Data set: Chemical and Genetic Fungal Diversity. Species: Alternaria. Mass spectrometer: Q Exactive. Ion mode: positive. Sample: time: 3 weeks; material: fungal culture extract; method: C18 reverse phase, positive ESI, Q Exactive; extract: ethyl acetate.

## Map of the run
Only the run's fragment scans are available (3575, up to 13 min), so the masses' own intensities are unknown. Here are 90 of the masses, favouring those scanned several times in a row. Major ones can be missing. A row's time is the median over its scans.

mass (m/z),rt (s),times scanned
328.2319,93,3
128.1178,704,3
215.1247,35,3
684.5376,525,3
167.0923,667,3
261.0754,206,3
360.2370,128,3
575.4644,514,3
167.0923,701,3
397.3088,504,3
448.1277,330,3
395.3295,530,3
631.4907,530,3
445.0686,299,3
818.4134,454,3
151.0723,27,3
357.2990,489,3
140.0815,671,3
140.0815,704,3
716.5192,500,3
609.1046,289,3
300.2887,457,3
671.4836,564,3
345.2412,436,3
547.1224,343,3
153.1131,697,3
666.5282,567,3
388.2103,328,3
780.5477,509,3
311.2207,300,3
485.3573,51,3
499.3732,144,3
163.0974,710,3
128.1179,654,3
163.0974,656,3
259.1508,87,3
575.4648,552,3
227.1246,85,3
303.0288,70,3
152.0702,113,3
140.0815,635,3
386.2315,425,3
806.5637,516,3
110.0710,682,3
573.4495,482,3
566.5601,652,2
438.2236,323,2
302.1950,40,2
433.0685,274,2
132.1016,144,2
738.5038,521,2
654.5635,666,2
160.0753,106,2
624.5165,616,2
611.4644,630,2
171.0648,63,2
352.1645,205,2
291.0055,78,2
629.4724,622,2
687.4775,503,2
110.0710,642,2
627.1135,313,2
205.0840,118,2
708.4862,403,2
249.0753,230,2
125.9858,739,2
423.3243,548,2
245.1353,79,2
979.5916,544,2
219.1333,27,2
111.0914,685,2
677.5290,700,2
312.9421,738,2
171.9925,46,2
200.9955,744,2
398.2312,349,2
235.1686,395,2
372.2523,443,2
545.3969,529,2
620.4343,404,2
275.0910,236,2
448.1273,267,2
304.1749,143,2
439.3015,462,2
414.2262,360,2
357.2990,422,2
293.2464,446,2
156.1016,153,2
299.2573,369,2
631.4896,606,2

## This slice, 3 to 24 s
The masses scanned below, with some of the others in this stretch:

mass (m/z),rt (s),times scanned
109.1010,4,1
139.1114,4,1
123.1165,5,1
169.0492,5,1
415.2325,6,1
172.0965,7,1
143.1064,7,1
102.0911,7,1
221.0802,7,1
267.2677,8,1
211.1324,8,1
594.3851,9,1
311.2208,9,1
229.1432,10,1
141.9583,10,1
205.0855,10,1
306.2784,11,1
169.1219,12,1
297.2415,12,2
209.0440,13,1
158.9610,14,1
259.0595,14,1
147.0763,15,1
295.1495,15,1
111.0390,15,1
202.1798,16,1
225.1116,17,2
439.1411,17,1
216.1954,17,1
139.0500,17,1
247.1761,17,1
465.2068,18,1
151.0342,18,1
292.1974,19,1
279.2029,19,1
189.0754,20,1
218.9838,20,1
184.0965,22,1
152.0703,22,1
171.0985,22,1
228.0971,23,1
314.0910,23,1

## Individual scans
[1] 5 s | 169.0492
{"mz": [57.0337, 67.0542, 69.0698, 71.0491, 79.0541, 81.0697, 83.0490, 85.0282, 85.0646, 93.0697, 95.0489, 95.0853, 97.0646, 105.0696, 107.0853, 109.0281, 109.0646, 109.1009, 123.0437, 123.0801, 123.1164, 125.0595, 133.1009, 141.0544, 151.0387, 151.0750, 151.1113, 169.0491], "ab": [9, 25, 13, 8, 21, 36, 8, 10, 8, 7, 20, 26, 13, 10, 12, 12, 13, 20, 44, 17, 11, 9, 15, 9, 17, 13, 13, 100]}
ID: Ion C8H9O4+, likely [M+H]+ of C8H8O4; structure open.
Assigned peaks:
  169.0491 = precursor
  151.0387 = C8H7O3+ (loss of H2O)
  141.0544 = C7H9O3+ (loss of CO)
  125.0595 = C7H9O2+ (loss of CO2)
  123.0437 = C7H7O2+ (loss of CH2O2)
  109.0281 = C6H5O2+ (loss of C2H4O2)
  97.0646 = C6H9O+ (loss of C2O3)
  95.0489 = C6H7O+ (loss of C2H2O3)
  85.0646 = C5H9O+ (loss of C3O3)
  85.0282 = C4H5O2+ (loss of C4H4O2)
  83.0490 = C5H7O+ (loss of C3H2O3)
  81.0697 = C6H9+ (loss of C2O4)
  79.0541 = C6H7+ (loss of C2H2O4)
  71.0491 = C4H7O+ (loss of C4H2O3)
  69.0698 = C5H9+ (loss of C3O4)
  67.0542 = C5H7+
  57.0337 = C3H5O+

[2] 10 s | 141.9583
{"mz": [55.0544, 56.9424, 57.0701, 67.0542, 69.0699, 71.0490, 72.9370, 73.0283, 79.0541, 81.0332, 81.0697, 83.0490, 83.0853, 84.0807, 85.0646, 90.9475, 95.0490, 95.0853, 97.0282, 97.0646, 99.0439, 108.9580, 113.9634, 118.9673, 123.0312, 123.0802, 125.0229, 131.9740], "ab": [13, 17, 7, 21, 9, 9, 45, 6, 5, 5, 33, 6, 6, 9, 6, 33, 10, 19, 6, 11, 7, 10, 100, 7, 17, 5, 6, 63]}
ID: Neutral losses: CO to 113.9634.

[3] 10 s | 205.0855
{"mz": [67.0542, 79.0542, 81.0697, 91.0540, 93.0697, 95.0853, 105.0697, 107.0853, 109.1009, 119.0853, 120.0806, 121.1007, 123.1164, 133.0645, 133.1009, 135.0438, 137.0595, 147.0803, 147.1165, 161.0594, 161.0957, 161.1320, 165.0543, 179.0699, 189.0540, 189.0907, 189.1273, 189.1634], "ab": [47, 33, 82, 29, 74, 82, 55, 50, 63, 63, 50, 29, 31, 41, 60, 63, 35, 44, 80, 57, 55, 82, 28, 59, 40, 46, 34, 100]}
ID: Neutral losses: CO2 to 161.0957, C3H2O3 to 119.0853. Low-mass fragments fit 137.0595 C8H9O2+, 133.1009 C10H13+, 119.0853 C9H11+, 107.0853 C8H11+, 105.0697 C8H9+, 95.0853 C7H11+, 93.0697 C7H9+, 91.0540 C7H7+, 81.0697 C6H9+, 79.0542 C6H7+, 67.0542 C5H7+.

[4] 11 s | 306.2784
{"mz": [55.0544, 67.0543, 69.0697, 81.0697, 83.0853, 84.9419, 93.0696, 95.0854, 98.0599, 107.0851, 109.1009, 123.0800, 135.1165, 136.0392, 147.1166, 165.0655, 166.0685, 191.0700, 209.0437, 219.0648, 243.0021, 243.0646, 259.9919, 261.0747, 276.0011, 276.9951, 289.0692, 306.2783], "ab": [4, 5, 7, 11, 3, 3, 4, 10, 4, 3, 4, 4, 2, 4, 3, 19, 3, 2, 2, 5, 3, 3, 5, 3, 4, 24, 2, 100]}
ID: Best ion formula, uncertain: C20H36NO+.

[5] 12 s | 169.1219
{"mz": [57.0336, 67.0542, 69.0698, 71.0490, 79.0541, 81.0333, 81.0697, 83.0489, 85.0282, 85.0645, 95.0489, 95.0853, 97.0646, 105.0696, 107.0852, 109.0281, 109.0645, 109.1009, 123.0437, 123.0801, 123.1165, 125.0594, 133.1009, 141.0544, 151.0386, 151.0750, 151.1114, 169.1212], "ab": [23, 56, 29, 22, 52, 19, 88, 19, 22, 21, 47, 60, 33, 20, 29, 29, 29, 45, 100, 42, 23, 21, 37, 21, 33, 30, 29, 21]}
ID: Neutral losses: H2O to 151.1114, 2 H2O to 133.1009, C2H6O to 123.0801, C2H4O2 to 109.1009. Low-mass fragments fit 151.1114 C10H15O+, 125.0594 C7H9O2+, 123.1165 C9H15+, 123.0801 C8H11O+, 109.1009 C8H13+, 109.0645 C7H9O+, 107.0852 C8H11+, 97.0646 C6H9O+, 95.0853 C7H11+, 95.0489 C6H7O+, 85.0645 C5H9O+, 85.0282 C4H5O2+, 83.0489 C5H7O+, 81.0697 C6H9+, 81.0333 C5H5O+, 79.0541 C6H7+, 71.0490 C4H7O+, 69.0698 C5H9+, 67.0542 C5H7+, 57.0336 C3H5O+.

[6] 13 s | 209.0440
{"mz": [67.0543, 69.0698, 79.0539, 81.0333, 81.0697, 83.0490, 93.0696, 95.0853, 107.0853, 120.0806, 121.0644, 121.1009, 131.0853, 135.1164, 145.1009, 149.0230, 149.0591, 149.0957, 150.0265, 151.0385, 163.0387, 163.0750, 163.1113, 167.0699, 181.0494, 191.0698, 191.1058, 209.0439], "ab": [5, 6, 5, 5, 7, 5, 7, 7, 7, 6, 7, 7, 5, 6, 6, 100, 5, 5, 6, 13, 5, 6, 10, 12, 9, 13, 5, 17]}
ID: Best ion formula, uncertain: C10H9O5+.
Assigned peaks:
  209.0439 = precursor
  181.0494 = C9H9O4+ (loss of CO)
  163.0387 = C9H7O3+ (loss of CH2O2)
  151.0385 = C8H7O3+ (loss of C2H2O2)
  149.0230 = C8H5O3+ (loss of C2H4O2)
  121.0644 = C8H9O+ (loss of C2O4)
  93.0696 = C7H9+
  81.0333 = C5H5O+
  79.0539 = C6H7+
Candidates for C10H8O5 [M+H]+, with the chance of each:
  methyl 2-(1,3-benzodioxol-5-yl)-2-oxoacetate, COC(=O)C(=O)c1ccc2c(c1)OCO2 0.20
  not listed 0.80

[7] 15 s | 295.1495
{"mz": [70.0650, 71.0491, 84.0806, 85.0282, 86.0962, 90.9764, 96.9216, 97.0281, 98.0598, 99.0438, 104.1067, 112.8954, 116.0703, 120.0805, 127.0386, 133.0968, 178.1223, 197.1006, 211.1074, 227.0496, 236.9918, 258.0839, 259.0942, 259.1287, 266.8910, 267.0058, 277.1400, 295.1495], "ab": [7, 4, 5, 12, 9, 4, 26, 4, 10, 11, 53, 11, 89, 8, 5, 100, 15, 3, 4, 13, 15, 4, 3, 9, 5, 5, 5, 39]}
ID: Ion C11H23N2O7+, likely [M+H]+ of C11H22N2O7; structure open.
Assigned peaks:
  295.1495 = precursor
  259.1287 = C11H19N2O5+ (loss of 2 H2O)
  133.0968 = C5H13N2O2+
  127.0386 = C6H7O3+
  120.0805 = C8H10N+
  116.0703 = C5H10NO2+
  104.1067 = C5H14NO+
  99.0438 = C5H7O2+
  98.0598 = C5H8NO+
  97.0281 = C5H5O2+
  86.0962 = C5H12N+
  85.0282 = C4H5O2+
  84.0806 = C5H10N+
  71.0491 = C4H7O+
  70.0650 = C4H8N+

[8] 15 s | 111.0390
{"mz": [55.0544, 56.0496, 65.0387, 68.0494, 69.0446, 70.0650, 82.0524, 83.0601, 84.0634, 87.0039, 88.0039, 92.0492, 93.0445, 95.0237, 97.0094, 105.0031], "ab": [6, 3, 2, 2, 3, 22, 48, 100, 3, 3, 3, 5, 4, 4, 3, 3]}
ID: Unassigned.

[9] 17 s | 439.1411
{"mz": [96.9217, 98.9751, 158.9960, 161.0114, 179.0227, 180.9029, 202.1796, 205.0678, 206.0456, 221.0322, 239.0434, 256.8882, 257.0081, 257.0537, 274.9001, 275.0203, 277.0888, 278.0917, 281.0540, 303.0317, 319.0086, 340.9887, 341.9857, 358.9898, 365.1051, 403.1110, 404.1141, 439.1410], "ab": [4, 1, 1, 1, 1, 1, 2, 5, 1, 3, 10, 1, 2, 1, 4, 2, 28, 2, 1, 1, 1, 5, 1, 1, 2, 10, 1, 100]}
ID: The ion is C15H28NaO13+. A better scan would help confirm this.

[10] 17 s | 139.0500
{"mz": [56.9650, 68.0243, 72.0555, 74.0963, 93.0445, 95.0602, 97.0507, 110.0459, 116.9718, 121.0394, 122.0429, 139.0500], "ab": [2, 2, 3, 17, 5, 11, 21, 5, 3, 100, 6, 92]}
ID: Ion C6H7N2O2+, likely [M+H]+ of C6H6N2O2; structure open. A better scan would help confirm this.
Assigned peaks:
  139.0500 = precursor
  121.0394 = C6H5N2O+ (loss of H2O)
  95.0602 = C5H7N2+ (loss of CO2)
  93.0445 = C5H5N2+ (loss of CH2O2)
Candidates for C6H6N2O2 [M+H]+, with the chance of each:
  Urocanic acid, O=C(O)C=Cc1cnc[nH]1 0.18
  2-aminonicotinic acid, Nc1ncccc1C(=O)O 0.09
  4-aminonicotinic acid, Nc1ccncc1C(=O)O 0.05
  not listed 0.68

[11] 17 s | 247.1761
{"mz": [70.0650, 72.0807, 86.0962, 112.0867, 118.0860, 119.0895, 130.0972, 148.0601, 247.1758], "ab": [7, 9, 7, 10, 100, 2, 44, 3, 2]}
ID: Low-mass fragments fit 130.0972 C5H12N3O+, 118.0860 C5H12NO2+, 112.0867 C5H10N3+, 86.0962 C5H12N+, 72.0807 C4H10N+, 70.0650 C4H8N+. Tentative formulas, best first: C10H23N4O3+ 0.38.

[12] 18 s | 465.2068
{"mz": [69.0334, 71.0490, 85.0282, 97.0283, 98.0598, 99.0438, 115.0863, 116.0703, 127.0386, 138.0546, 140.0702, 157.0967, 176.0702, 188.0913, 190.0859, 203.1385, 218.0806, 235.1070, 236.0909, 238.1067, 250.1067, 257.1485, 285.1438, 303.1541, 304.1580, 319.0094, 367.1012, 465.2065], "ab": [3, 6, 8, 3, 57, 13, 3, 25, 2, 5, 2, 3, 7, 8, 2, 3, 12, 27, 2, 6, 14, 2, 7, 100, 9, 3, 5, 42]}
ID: [M+H]+ of C19H32N2O11; a weak lead is COC1=C(NC(CCC(N)=O)COC2OC(CO)C(O)C(O)C2O)CC(O)(CO)CC1=O or something close to it.
Assigned peaks:
  465.2065 = precursor
  303.1541 = C13H23N2O6+
  285.1438 = C13H21N2O5+
  250.1067 = C13H16NO4+
  238.1067 = C12H16NO4+
  235.1070 = C12H15N2O3+
  218.0806 = C12H12NO3+
  188.0913 = C8H14NO4+
  176.0702 = C10H10NO2+
  138.0546 = C7H8NO2+
  116.0703 = C5H10NO2+
  99.0438 = C5H7O2+
  98.0598 = C5H8NO+
  85.0282 = C4H5O2+
  71.0490 = C4H7O+
Candidates for C19H32N2O11 [M+H]+, with the chance of each:
  COC1=C(NC(CCC(N)=O)COC2OC(CO)C(O)C(O)C2O)CC(O)(CO)CC1=O 0.26
  COC1=C(NC(CCC(N)=O)COC2C(CO)OC(O)C(O)C2O)CC(O)(CO)CC1=O 0.13
  not listed 0.61

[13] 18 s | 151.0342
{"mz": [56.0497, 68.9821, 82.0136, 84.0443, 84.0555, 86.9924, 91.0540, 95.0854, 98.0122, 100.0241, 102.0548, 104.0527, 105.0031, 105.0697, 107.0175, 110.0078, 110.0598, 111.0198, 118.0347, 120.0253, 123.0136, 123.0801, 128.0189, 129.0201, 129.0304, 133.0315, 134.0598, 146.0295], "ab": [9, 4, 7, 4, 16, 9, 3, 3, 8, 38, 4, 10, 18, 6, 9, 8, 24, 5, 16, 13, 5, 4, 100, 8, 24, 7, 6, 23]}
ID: Low-mass fragments fit 84.0555 C3H6N3+.

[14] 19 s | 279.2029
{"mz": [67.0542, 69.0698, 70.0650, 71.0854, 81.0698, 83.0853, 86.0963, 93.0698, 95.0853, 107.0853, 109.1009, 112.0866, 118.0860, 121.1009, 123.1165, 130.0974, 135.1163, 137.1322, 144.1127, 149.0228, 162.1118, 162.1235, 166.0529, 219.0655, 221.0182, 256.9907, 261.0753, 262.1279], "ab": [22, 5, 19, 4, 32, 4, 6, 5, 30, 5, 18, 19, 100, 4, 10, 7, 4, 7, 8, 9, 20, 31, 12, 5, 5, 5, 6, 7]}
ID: Low-mass fragments fit 162.1235 C6H16N3O2+, 162.1118 C7H16NO3+, 144.1127 C6H14N3O+, 137.1322 C10H17+, 130.0974 C5H12N3O+, 123.1165 C9H15+, 118.0860 C5H12NO2+, 109.1009 C8H13+, 95.0853 C7H11+, 86.0963 C5H12N+, 81.0698 C6H9+, 70.0650 C4H8N+, 67.0542 C5H7+.

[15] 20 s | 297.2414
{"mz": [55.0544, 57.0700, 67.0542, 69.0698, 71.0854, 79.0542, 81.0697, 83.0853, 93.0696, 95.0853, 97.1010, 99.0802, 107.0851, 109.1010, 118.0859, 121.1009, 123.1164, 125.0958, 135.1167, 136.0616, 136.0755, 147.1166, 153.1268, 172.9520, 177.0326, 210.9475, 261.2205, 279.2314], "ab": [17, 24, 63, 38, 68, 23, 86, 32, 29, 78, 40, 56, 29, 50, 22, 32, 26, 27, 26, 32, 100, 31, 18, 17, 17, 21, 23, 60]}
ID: The ion is C18H33O3+.
Assigned peaks:
  279.2314 = C18H31O2+ (loss of H2O)
  261.2205 = C18H29O+ (loss of 2 H2O)
  153.1268 = C10H17O+
  147.1166 = C11H15+
  135.1167 = C10H15+
  125.0958 = C8H13O+
  123.1164 = C9H15+
  109.1010 = C8H13+
  107.0851 = C8H11+
  99.0802 = C6H11O+
  97.1010 = C7H13+
  95.0853 = C7H11+
  93.0696 = C7H9+
  83.0853 = C6H11+
  81.0697 = C6H9+
  79.0542 = C6H7+
  71.0854 = C5H11+
  69.0698 = C5H9+
  67.0542 = C5H7+
  57.0700 = C4H9+
  55.0544 = C4H7+

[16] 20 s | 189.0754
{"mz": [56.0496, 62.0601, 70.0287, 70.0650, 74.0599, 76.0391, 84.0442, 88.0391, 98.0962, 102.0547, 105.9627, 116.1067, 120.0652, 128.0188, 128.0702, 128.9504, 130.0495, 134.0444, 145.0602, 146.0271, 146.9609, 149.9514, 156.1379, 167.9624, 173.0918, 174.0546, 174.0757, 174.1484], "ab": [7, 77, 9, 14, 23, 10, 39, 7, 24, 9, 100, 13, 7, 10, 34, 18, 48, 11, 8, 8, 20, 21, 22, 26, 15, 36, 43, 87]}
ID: Low-mass fragments fit 145.0602 C5H9N2O3+, 130.0495 C5H8NO3+, 128.0702 C6H10NO2+, 120.0652 C4H10NO3+, 84.0442 C4H6NO+, 70.0650 C4H8N+, 70.0287 C3H4NO+, 56.0496 C3H6N+.

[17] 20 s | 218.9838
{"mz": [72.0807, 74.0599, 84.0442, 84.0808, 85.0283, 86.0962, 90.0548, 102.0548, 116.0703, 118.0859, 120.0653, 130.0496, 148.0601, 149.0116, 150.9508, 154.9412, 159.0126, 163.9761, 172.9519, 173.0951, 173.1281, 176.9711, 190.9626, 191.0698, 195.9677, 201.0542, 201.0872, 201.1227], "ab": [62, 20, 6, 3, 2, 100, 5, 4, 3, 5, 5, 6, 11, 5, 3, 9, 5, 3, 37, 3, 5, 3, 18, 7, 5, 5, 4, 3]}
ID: Unknown.

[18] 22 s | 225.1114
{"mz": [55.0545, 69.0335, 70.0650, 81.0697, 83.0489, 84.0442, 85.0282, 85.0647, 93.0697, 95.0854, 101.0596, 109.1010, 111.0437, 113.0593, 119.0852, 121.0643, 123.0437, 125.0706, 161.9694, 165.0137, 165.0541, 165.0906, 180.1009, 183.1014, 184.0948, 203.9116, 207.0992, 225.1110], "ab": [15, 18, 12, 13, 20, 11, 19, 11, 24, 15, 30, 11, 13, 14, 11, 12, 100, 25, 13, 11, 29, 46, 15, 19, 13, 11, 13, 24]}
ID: Neutral losses: C2H2O to 183.1014, C2H4O2 to 165.0906, C5H8O4 to 93.0697. Low-mass fragments fit 123.0437 C7H7O2+, 121.0643 C8H9O+, 119.0852 C9H11+, 113.0593 C6H9O2+, 111.0437 C6H7O2+, 109.1010 C8H13+, 101.0596 C5H9O2+, 95.0854 C7H11+, 93.0697 C7H9+, 85.0647 C5H9O+, 85.0282 C4H5O2+, 83.0489 C5H7O+, 81.0697 C6H9+, 70.0650 C4H8N+, 69.0335 C4H5O+, 55.0545 C4H7+.

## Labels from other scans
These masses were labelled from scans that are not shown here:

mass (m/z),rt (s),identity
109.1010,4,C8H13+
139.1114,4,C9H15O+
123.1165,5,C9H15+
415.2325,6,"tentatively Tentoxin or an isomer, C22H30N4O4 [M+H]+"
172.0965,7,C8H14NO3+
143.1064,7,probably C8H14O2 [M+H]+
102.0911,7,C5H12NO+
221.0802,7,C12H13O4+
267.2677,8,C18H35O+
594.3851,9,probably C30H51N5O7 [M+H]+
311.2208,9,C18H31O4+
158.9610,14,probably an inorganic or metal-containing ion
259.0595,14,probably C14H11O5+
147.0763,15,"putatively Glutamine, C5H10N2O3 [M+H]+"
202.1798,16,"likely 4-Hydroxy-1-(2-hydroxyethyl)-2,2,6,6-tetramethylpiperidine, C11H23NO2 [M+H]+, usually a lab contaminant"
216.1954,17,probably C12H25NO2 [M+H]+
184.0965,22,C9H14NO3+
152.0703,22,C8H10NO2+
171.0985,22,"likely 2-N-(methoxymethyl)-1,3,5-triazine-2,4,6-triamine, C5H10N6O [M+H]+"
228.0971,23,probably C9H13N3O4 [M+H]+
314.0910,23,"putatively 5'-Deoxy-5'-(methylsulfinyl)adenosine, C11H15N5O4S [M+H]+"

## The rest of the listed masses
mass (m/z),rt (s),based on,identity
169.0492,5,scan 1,probably C8H8O4 [M+H]+
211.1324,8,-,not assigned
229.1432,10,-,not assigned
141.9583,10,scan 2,not assigned
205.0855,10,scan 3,not assigned
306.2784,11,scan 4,tentatively C20H36NO+
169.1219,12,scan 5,not assigned
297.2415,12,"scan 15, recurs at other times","C18H33O3+ (perhaps background, or a peak's tail)"
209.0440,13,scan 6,tentatively C10H9O5+
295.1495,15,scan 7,probably C11H22N2O7 [M+H]+
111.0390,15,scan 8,not assigned
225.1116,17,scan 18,not assigned
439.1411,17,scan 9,probably C15H28NaO13+
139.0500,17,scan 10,probably C6H6N2O2 [M+H]+
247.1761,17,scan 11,not assigned
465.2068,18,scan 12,"tentatively COC1=C(NC(CCC(N)=O)COC2OC(CO)C(O)C(O)C2O)CC(O)(CO)CC1=O or an isomer, C19H32N2O11 [M+H]+"
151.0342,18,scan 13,not assigned
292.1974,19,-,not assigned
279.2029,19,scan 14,not assigned
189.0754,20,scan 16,not assigned
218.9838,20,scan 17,not assigned